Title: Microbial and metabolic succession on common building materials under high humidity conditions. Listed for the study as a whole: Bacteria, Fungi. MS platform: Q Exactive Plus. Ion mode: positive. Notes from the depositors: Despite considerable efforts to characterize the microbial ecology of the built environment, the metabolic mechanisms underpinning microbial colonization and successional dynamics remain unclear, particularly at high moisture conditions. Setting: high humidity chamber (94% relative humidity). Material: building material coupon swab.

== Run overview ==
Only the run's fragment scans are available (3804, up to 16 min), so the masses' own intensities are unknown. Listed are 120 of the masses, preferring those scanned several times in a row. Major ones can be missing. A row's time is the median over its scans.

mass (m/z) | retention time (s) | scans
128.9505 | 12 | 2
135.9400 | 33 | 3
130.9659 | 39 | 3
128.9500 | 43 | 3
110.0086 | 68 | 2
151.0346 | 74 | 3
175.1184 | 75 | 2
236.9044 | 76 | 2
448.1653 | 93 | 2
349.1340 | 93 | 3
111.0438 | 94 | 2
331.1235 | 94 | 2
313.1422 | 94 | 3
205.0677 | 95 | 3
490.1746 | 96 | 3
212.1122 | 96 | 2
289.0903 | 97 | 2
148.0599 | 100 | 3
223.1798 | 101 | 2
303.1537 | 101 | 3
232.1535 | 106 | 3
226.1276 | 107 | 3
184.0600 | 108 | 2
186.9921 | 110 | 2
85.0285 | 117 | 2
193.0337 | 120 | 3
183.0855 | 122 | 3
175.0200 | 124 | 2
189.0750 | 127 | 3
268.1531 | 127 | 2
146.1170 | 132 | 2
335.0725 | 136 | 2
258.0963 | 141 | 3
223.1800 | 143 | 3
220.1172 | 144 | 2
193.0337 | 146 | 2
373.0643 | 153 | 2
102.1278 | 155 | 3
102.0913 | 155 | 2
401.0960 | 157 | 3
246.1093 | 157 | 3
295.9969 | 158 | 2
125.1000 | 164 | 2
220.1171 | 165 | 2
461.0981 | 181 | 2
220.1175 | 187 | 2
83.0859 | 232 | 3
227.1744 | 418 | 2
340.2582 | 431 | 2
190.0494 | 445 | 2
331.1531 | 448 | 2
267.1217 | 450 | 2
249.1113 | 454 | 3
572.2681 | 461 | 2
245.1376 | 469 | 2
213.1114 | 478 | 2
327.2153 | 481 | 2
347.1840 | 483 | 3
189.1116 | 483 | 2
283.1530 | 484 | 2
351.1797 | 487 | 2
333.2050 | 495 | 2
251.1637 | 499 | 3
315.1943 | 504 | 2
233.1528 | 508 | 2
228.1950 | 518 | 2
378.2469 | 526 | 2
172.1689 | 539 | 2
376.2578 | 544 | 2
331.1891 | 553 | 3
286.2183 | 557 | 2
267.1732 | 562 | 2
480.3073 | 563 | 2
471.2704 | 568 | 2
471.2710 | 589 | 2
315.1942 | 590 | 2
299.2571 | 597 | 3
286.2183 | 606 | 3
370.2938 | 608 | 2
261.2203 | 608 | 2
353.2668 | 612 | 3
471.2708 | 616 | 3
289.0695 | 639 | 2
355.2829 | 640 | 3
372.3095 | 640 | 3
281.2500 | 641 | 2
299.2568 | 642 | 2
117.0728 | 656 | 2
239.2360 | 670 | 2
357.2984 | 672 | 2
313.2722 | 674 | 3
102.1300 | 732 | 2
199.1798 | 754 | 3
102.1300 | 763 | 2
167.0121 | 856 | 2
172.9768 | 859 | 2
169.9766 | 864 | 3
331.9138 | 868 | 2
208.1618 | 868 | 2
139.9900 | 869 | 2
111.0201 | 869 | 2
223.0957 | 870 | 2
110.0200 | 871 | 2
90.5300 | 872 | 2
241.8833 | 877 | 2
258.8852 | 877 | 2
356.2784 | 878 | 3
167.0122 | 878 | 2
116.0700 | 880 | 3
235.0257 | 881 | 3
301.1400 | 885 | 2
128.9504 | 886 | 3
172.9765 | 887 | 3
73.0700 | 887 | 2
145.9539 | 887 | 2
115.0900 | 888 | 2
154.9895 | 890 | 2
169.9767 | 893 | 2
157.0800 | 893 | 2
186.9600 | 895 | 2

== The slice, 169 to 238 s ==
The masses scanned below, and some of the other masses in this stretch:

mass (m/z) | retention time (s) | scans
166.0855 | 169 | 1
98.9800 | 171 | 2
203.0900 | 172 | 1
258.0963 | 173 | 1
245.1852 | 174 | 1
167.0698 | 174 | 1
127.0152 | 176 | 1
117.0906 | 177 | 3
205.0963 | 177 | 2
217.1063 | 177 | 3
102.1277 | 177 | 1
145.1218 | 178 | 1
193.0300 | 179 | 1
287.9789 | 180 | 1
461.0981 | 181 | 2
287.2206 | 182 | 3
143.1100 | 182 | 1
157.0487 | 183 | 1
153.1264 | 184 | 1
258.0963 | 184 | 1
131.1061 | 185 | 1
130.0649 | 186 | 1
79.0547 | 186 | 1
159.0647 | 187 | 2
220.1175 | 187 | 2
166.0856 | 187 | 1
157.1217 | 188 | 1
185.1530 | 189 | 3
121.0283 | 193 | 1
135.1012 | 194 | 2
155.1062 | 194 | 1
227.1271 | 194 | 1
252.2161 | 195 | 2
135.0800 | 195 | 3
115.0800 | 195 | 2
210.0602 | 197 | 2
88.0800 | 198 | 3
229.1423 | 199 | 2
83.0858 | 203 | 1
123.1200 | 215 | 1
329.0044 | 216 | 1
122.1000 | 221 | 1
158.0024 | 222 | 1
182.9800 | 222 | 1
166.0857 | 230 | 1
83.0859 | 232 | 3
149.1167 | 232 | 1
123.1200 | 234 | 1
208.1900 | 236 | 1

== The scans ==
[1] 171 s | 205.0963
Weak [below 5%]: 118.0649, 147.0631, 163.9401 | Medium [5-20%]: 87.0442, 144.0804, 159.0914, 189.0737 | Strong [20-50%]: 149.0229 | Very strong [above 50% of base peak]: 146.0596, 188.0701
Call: Putatively Tryptophan (C11H12N2O2, [M+H]+): NC(Cc1c[nH]c2ccccc12)C(=O)O The spectrum does not separate it from O=C(O)CNCc1c[nH]c2ccccc12.
Peaks:
- 188.0701 C11H10NO2+ loss of NH3
- 159.0914 C10H11N2+ loss of CH2O2
- 146.0596 C9H8NO+ loss of C2H5NO
- 144.0804 C10H10N+ loss of CH3NO2
- 118.0649 C8H8N+ loss of C3H5NO2

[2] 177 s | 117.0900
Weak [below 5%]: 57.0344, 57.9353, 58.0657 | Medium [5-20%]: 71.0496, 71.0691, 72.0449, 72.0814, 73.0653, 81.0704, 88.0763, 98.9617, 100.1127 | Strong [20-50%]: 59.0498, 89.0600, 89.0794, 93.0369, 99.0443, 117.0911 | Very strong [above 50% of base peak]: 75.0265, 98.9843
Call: C6H13O2+; most likely C6H12O2 as [M+H]+. No structure assigned. Some main peaks are unassigned, so the spectrum may be mixed.

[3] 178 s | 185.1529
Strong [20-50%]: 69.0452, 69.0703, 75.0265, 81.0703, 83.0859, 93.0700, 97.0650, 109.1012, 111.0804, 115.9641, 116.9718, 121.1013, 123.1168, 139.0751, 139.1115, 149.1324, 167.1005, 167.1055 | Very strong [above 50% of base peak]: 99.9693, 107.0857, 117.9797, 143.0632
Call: C11H21O2+; most likely C11H20O2 as [M+H]+. No structure assigned. Some main peaks are unassigned, so the spectrum may be mixed.

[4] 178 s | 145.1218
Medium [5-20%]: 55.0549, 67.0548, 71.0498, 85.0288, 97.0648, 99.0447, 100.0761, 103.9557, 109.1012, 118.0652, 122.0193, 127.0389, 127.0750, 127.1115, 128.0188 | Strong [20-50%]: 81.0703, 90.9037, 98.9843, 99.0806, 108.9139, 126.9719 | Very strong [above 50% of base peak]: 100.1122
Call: C8H17O2+; most likely C8H16O2 as [M+H]+. No structure assigned. Some main peaks are unassigned, so the spectrum may be mixed.

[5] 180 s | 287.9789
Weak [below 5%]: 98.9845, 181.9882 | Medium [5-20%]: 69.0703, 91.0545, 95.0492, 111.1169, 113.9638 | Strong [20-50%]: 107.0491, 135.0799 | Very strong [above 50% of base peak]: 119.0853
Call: Low-mass fragments fit 69.0703 C5H9+.

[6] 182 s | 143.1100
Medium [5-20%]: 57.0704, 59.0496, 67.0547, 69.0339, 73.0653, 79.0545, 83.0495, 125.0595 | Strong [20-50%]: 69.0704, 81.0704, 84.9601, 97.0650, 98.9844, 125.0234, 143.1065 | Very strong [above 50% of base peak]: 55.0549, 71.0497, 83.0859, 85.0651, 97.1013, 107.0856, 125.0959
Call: Unassigned.

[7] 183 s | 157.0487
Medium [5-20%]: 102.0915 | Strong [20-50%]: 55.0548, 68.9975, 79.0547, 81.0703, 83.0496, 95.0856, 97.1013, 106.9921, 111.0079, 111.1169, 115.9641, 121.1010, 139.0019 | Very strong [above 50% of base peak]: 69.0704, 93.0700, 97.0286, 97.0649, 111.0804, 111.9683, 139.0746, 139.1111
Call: Composition C7H9O4+; not identified further. A better scan would help confirm this.

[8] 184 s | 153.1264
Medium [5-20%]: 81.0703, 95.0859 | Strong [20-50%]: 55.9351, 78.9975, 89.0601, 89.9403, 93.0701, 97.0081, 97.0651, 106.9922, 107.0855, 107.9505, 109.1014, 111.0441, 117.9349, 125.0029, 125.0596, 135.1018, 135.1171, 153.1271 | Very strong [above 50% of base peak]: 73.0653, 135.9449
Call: C10H17O+; most likely C10H16O as [M+H]+. No structure assigned. Some main peaks are unassigned, so the spectrum may be mixed.

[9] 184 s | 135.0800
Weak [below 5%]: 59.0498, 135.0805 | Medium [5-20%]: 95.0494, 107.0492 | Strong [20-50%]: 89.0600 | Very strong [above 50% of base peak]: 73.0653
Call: Composition C9H11O+; not identified further.

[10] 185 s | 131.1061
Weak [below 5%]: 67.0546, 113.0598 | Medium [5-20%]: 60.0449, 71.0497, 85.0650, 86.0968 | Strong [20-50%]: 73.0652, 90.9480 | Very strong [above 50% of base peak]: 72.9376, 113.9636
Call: C7H15O2+; most likely C7H14O2 as [M+H]+. No structure assigned. Some main peaks are unassigned, so the spectrum may be mixed.

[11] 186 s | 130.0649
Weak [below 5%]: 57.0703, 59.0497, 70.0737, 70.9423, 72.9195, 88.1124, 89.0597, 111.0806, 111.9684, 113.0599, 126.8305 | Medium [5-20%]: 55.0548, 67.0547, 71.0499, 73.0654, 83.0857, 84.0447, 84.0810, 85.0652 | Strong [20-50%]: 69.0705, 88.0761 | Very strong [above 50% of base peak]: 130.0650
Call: Low-mass fragments fit 73.0654 C4H9O+, 71.0499 C4H7O+, 69.0705 C5H9+, 67.0547 C5H7+, 59.0497 C3H7O+, 57.0703 C4H9+, 55.0548 C4H7+.

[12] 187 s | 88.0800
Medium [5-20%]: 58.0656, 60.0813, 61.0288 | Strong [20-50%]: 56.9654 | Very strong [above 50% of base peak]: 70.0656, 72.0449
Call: No confident match or formula.

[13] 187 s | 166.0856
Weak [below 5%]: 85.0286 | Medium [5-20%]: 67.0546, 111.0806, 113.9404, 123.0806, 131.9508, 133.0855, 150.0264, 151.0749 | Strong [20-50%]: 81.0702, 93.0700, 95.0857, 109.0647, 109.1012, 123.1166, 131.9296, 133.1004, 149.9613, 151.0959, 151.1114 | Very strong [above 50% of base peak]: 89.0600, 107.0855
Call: Composition C9H12NO2+; not identified further. Estimated probability 0.99.
Peaks:
- 123.0806 C8H11O+ loss of HNCO
- 111.0806 C7H11O+ loss of C2HNO
- 109.0647 C7H9O+ loss of C2H3NO
- 107.0855 C8H11+ loss of CHNO2
- 95.0857 C7H11+ loss of C2HNO2
- 93.0700 C7H9+ loss of C2H3NO2
- 85.0286 C4H5O2+ loss of C5H7N
- 81.0702 C6H9+ loss of C3H3NO2
- 67.0546 C5H7+ loss of C4H5NO2

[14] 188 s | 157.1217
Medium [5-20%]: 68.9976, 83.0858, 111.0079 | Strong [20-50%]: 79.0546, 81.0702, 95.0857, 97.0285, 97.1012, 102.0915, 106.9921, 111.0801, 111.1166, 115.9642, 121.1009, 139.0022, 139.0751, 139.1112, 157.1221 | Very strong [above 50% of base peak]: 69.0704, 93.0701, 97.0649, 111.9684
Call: C9H17O2+; most likely C9H16O2 as [M+H]+. No structure assigned. Estimated probability 0.97.
Possible structures for C9H16O2 [M+H]+ (probability):
- Delta-nonalactone, CCCCC1CCCC(=O)O1: 0.11
- Hept-trans-2-en-1-yl acetate, CCCCC=CCOC(C)=O: 0.07
- Allyl hexanoate, C=CCOC(=O)CCCCC: 0.07
- hex-2-en-1-yl propanoate, CCCC=CCOC(=O)CC: 0.04
- other: 0.71
Peaks:
- 157.1221 C9H17O2+ precursor
- 139.1112 C9H15O+ loss of H2O
- 121.1009 C9H13+ loss of 2 H2O
- 111.1166 C8H15+ loss of CH2O2
- 111.0801 C7H11O+ loss of C2H6O
- 97.1012 C7H13+ loss of C2H4O2
- 97.0649 C6H9O+ loss of C3H8O
- 95.0857 C7H11+ loss of C2H6O2
- 93.0701 C7H9+
- 83.0858 C6H11+ loss of C3H6O2
- 81.0702 C6H9+ loss of C3H8O2
- 79.0546 C6H7+
- 69.0704 C5H9+ loss of C4H8O2

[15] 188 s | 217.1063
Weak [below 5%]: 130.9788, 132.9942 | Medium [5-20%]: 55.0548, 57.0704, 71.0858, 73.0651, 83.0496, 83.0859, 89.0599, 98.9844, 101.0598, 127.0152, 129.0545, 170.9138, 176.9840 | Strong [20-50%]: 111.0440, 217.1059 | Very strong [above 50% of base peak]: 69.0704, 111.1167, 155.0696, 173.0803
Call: C10H17O5+; most likely C10H16O5 as [M+H]+. No structure assigned. Estimated probability 0.87.
Peaks:
- 217.1059 C10H17O5+ precursor
- 173.0803 C8H13O4+ loss of C2H4O
- 155.0696 C8H11O3+ loss of C2H6O2
- 129.0545 C6H9O3+ loss of C4H8O2
- 111.1167 C8H15+
- 111.0440 C6H7O2+
- 101.0598 C5H9O2+
- 89.0599 C4H9O2+
- 83.0859 C6H11+
- 83.0496 C5H7O+
- 73.0651 C4H9O+
- 71.0858 C5H11+
- 69.0704 C5H9+
- 57.0704 C4H9+
- 55.0548 C4H7+

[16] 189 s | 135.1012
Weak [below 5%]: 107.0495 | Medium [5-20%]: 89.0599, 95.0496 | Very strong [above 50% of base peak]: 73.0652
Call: Likely 2-(2-Ethoxyethoxy)ethanol, CCOCCOCCO (C6H14O3, [M+H]+). Estimated probability 0.80.
Possible structures for C6H14O3 [M+H]+ (probability):
- 2-(2-Ethoxyethoxy)ethanol, CCOCCOCCO: 0.80
- other: 0.20
Peaks:
- 89.0599 C4H9O2+ loss of C2H6O
- 73.0652 C4H9O+ (piece *CCOCC)

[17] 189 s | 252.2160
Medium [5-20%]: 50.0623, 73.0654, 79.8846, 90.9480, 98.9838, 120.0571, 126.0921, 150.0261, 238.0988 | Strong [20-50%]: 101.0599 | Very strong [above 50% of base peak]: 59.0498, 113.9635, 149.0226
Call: Tentative composition C12H30NO4+. This spectrum alone may not be enough to confirm it. Some main peaks are unassigned, so the spectrum may be mixed.

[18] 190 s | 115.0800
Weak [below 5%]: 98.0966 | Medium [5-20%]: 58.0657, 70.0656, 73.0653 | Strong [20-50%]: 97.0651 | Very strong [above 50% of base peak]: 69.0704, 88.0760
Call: Unassigned.

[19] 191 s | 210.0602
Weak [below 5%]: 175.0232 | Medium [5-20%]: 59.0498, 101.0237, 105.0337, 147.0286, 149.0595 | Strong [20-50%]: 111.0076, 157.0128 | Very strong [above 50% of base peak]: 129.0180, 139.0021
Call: Likely Citric acid, O=C(O)CC(O)(CC(=O)O)C(=O)O (C6H8O7, [M+NH4]+). Estimated probability 0.84.
Possible structures for C6H8O7 [M+NH4]+ (probability):
- Citric acid, O=C(O)CC(O)(CC(=O)O)C(=O)O: 0.84
- other: 0.16
Peaks:
- 157.0128 C6H5O5+ loss of 2 H2O + NH3
- 147.0286 C5H7O5+ loss of CH5NO2
- 129.0180 C5H5O4+
- 111.0076 C5H3O3+
- 101.0237 C4H5O3+
- 59.0498 C3H7O+

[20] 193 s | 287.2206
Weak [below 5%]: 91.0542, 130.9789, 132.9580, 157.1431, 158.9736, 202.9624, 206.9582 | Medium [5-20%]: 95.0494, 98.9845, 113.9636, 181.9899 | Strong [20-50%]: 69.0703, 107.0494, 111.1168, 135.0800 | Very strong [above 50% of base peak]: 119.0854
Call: Likely 2,2,4-Trimethyl-1,3-pentadienol diisobutyrate, CC(C)C(=O)OCC(C)(C)C(OC(=O)C(C)C)C(C)C (C16H30O4, [M+H]+). Estimated probability 0.79.
Possible structures for C16H30O4 [M+H]+ (probability):
- 2,2,4-Trimethyl-1,3-pentadienol diisobutyrate, CC(C)C(=O)OCC(C)(C)C(OC(=O)C(C)C)C(C)C: 0.79
- other: 0.21
Peaks:
- 135.0800 C9H11O+
- 119.0854 C9H11+
- 111.1168 C8H15+
- 107.0494 C7H7O+
- 95.0494 C6H7O+
- 91.0542 C7H7+
- 69.0703 C5H9+

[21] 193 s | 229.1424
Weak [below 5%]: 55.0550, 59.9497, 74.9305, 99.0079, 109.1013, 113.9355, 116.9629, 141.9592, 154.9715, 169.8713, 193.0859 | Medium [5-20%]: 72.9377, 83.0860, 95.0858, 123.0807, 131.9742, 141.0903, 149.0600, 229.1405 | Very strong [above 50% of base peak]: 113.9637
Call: Tentative composition C12H21O4+. This spectrum alone may not be enough to confirm it. Some main peaks are unassigned, so the spectrum may be mixed.

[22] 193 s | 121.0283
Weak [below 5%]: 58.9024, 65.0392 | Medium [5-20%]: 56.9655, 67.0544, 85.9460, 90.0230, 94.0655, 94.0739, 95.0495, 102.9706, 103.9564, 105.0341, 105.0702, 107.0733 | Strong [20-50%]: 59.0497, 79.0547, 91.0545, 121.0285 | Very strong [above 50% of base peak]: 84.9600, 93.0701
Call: Tentative composition C7H5O2+. A better scan would help confirm this. Some main peaks are unassigned, so the spectrum may be mixed.

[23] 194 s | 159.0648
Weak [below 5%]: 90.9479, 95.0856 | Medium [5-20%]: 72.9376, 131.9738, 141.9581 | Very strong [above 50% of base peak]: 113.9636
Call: Reads as inorganic or metal-containing ion. Estimated probability 0.80.

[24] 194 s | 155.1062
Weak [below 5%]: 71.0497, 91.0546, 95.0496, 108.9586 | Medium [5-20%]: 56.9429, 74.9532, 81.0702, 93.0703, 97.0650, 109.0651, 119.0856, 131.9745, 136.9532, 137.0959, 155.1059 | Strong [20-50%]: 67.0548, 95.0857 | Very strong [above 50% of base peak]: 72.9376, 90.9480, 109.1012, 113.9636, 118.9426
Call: C9H15O2+; most likely C9H14O2 as [M+H]+. No structure assigned. Some main peaks are unassigned, so the spectrum may be mixed.

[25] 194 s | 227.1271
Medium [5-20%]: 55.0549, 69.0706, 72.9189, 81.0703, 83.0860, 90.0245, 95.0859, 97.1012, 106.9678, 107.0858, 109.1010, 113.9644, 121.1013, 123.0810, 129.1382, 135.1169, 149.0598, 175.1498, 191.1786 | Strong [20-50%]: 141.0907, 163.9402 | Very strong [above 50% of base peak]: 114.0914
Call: C12H19O4+; most likely C12H18O4 as [M+H]+. No structure assigned.

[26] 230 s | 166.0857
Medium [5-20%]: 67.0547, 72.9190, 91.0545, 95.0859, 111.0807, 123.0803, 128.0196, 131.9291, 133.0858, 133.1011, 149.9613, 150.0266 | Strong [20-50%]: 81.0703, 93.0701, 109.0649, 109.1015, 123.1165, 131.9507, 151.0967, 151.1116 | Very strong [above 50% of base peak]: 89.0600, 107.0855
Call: Composition C9H12NO2+; not identified further. Estimated probability 0.99.
Peaks:
- 123.0803 C8H11O+ loss of HNCO
- 111.0807 C7H11O+ loss of C2HNO
- 109.0649 C7H9O+ loss of C2H3NO
- 107.0855 C8H11+ loss of CHNO2
- 95.0859 C7H11+ loss of C2HNO2
- 93.0701 C7H9+ loss of C2H3NO2
- 91.0545 C7H7+ loss of C2H5NO2
- 81.0703 C6H9+ loss of C3H3NO2
- 67.0547 C5H7+ loss of C4H5NO2

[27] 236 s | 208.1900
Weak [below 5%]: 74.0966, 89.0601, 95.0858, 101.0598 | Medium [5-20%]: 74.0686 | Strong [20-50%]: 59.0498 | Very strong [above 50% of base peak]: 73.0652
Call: C10H26NO3+; most likely C10H22O3 as [M+NH4]+. No structure assigned. Estimated probability 0.90.
Peaks:
- 101.0598 C5H9O2+
- 89.0601 C4H9O2+
- 73.0652 C4H9O+
- 59.0498 C3H7O+

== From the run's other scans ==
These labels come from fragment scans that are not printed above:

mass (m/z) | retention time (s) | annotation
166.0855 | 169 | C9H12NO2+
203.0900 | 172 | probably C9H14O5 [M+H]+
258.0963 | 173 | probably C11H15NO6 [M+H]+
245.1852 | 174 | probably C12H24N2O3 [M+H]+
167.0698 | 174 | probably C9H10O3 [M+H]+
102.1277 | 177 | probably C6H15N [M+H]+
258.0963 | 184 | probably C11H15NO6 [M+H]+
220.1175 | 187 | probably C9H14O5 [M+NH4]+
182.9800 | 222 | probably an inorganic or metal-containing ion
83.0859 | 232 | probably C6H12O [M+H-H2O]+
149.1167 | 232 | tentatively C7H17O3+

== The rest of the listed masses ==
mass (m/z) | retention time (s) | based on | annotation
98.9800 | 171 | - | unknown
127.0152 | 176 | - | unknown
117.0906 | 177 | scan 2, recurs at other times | probably C6H12O2 [M+H]+ (the spectrum may be mixed) (perhaps background, or a peak's tail)
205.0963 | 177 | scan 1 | putatively Tryptophan or an isomer, C11H12N2O2 [M+H]+
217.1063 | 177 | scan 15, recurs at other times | probably C10H16O5 [M+H]+ (perhaps background, or a peak's tail)
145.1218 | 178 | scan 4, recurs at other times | probably C8H16O2 [M+H]+ (the spectrum may be mixed) (perhaps background, or a peak's tail)
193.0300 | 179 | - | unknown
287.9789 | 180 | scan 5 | unknown
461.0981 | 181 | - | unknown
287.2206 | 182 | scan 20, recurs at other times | likely 2,2,4-Trimethyl-1,3-pentadienol diisobutyrate, C16H30O4 [M+H]+, usually a lab contaminant (perhaps background, or a peak's tail)
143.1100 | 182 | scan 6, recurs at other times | unknown (perhaps background, or a peak's tail)
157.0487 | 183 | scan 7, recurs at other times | probably C7H9O4+ (perhaps background, or a peak's tail)
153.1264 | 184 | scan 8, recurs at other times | probably C10H16O [M+H]+ (the spectrum may be mixed) (perhaps background, or a peak's tail)
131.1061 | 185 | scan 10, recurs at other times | probably C7H14O2 [M+H]+ (the spectrum may be mixed) (perhaps background, or a peak's tail)
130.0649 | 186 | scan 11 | unknown
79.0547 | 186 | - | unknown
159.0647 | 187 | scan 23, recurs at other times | probably an inorganic or metal-containing ion (perhaps background, or a peak's tail)
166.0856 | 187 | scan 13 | C9H12NO2+
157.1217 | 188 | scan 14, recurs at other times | probably C9H16O2 [M+H]+ (perhaps background, or a peak's tail)
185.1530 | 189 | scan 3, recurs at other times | probably C11H20O2 [M+H]+ (the spectrum may be mixed) (perhaps background, or a peak's tail)
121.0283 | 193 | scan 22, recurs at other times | tentatively C7H5O2+ (the spectrum may be mixed) (perhaps background, or a peak's tail)
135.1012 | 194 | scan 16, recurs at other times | likely 2-(2-Ethoxyethoxy)ethanol, C6H14O3 [M+H]+, usually a lab contaminant (perhaps background, or a peak's tail)
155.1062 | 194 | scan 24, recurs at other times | probably C9H14O2 [M+H]+ (the spectrum may be mixed) (perhaps background, or a peak's tail)
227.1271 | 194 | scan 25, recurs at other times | probably C12H18O4 [M+H]+ (perhaps background, or a peak's tail)
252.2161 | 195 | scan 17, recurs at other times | tentatively C12H30NO4+ (the spectrum may be mixed) (perhaps background, or a peak's tail)
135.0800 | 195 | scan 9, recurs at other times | probably C9H11O+ (perhaps background, or a peak's tail)
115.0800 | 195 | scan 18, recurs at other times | unknown (perhaps background, or a peak's tail)
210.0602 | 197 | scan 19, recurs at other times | likely Citric acid, C6H8O7 [M+NH4]+ (perhaps background, or a peak's tail)
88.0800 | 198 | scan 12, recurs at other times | unknown (perhaps background, or a peak's tail)
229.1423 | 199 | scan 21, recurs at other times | tentatively C12H21O4+ (the spectrum may be mixed) (perhaps background, or a peak's tail)
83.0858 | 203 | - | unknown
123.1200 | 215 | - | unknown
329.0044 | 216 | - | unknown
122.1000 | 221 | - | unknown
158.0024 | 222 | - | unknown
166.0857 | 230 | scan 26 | C9H12NO2+
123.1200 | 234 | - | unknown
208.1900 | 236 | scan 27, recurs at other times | probably C10H22O3 [M+NH4]+ (perhaps background, or a peak's tail)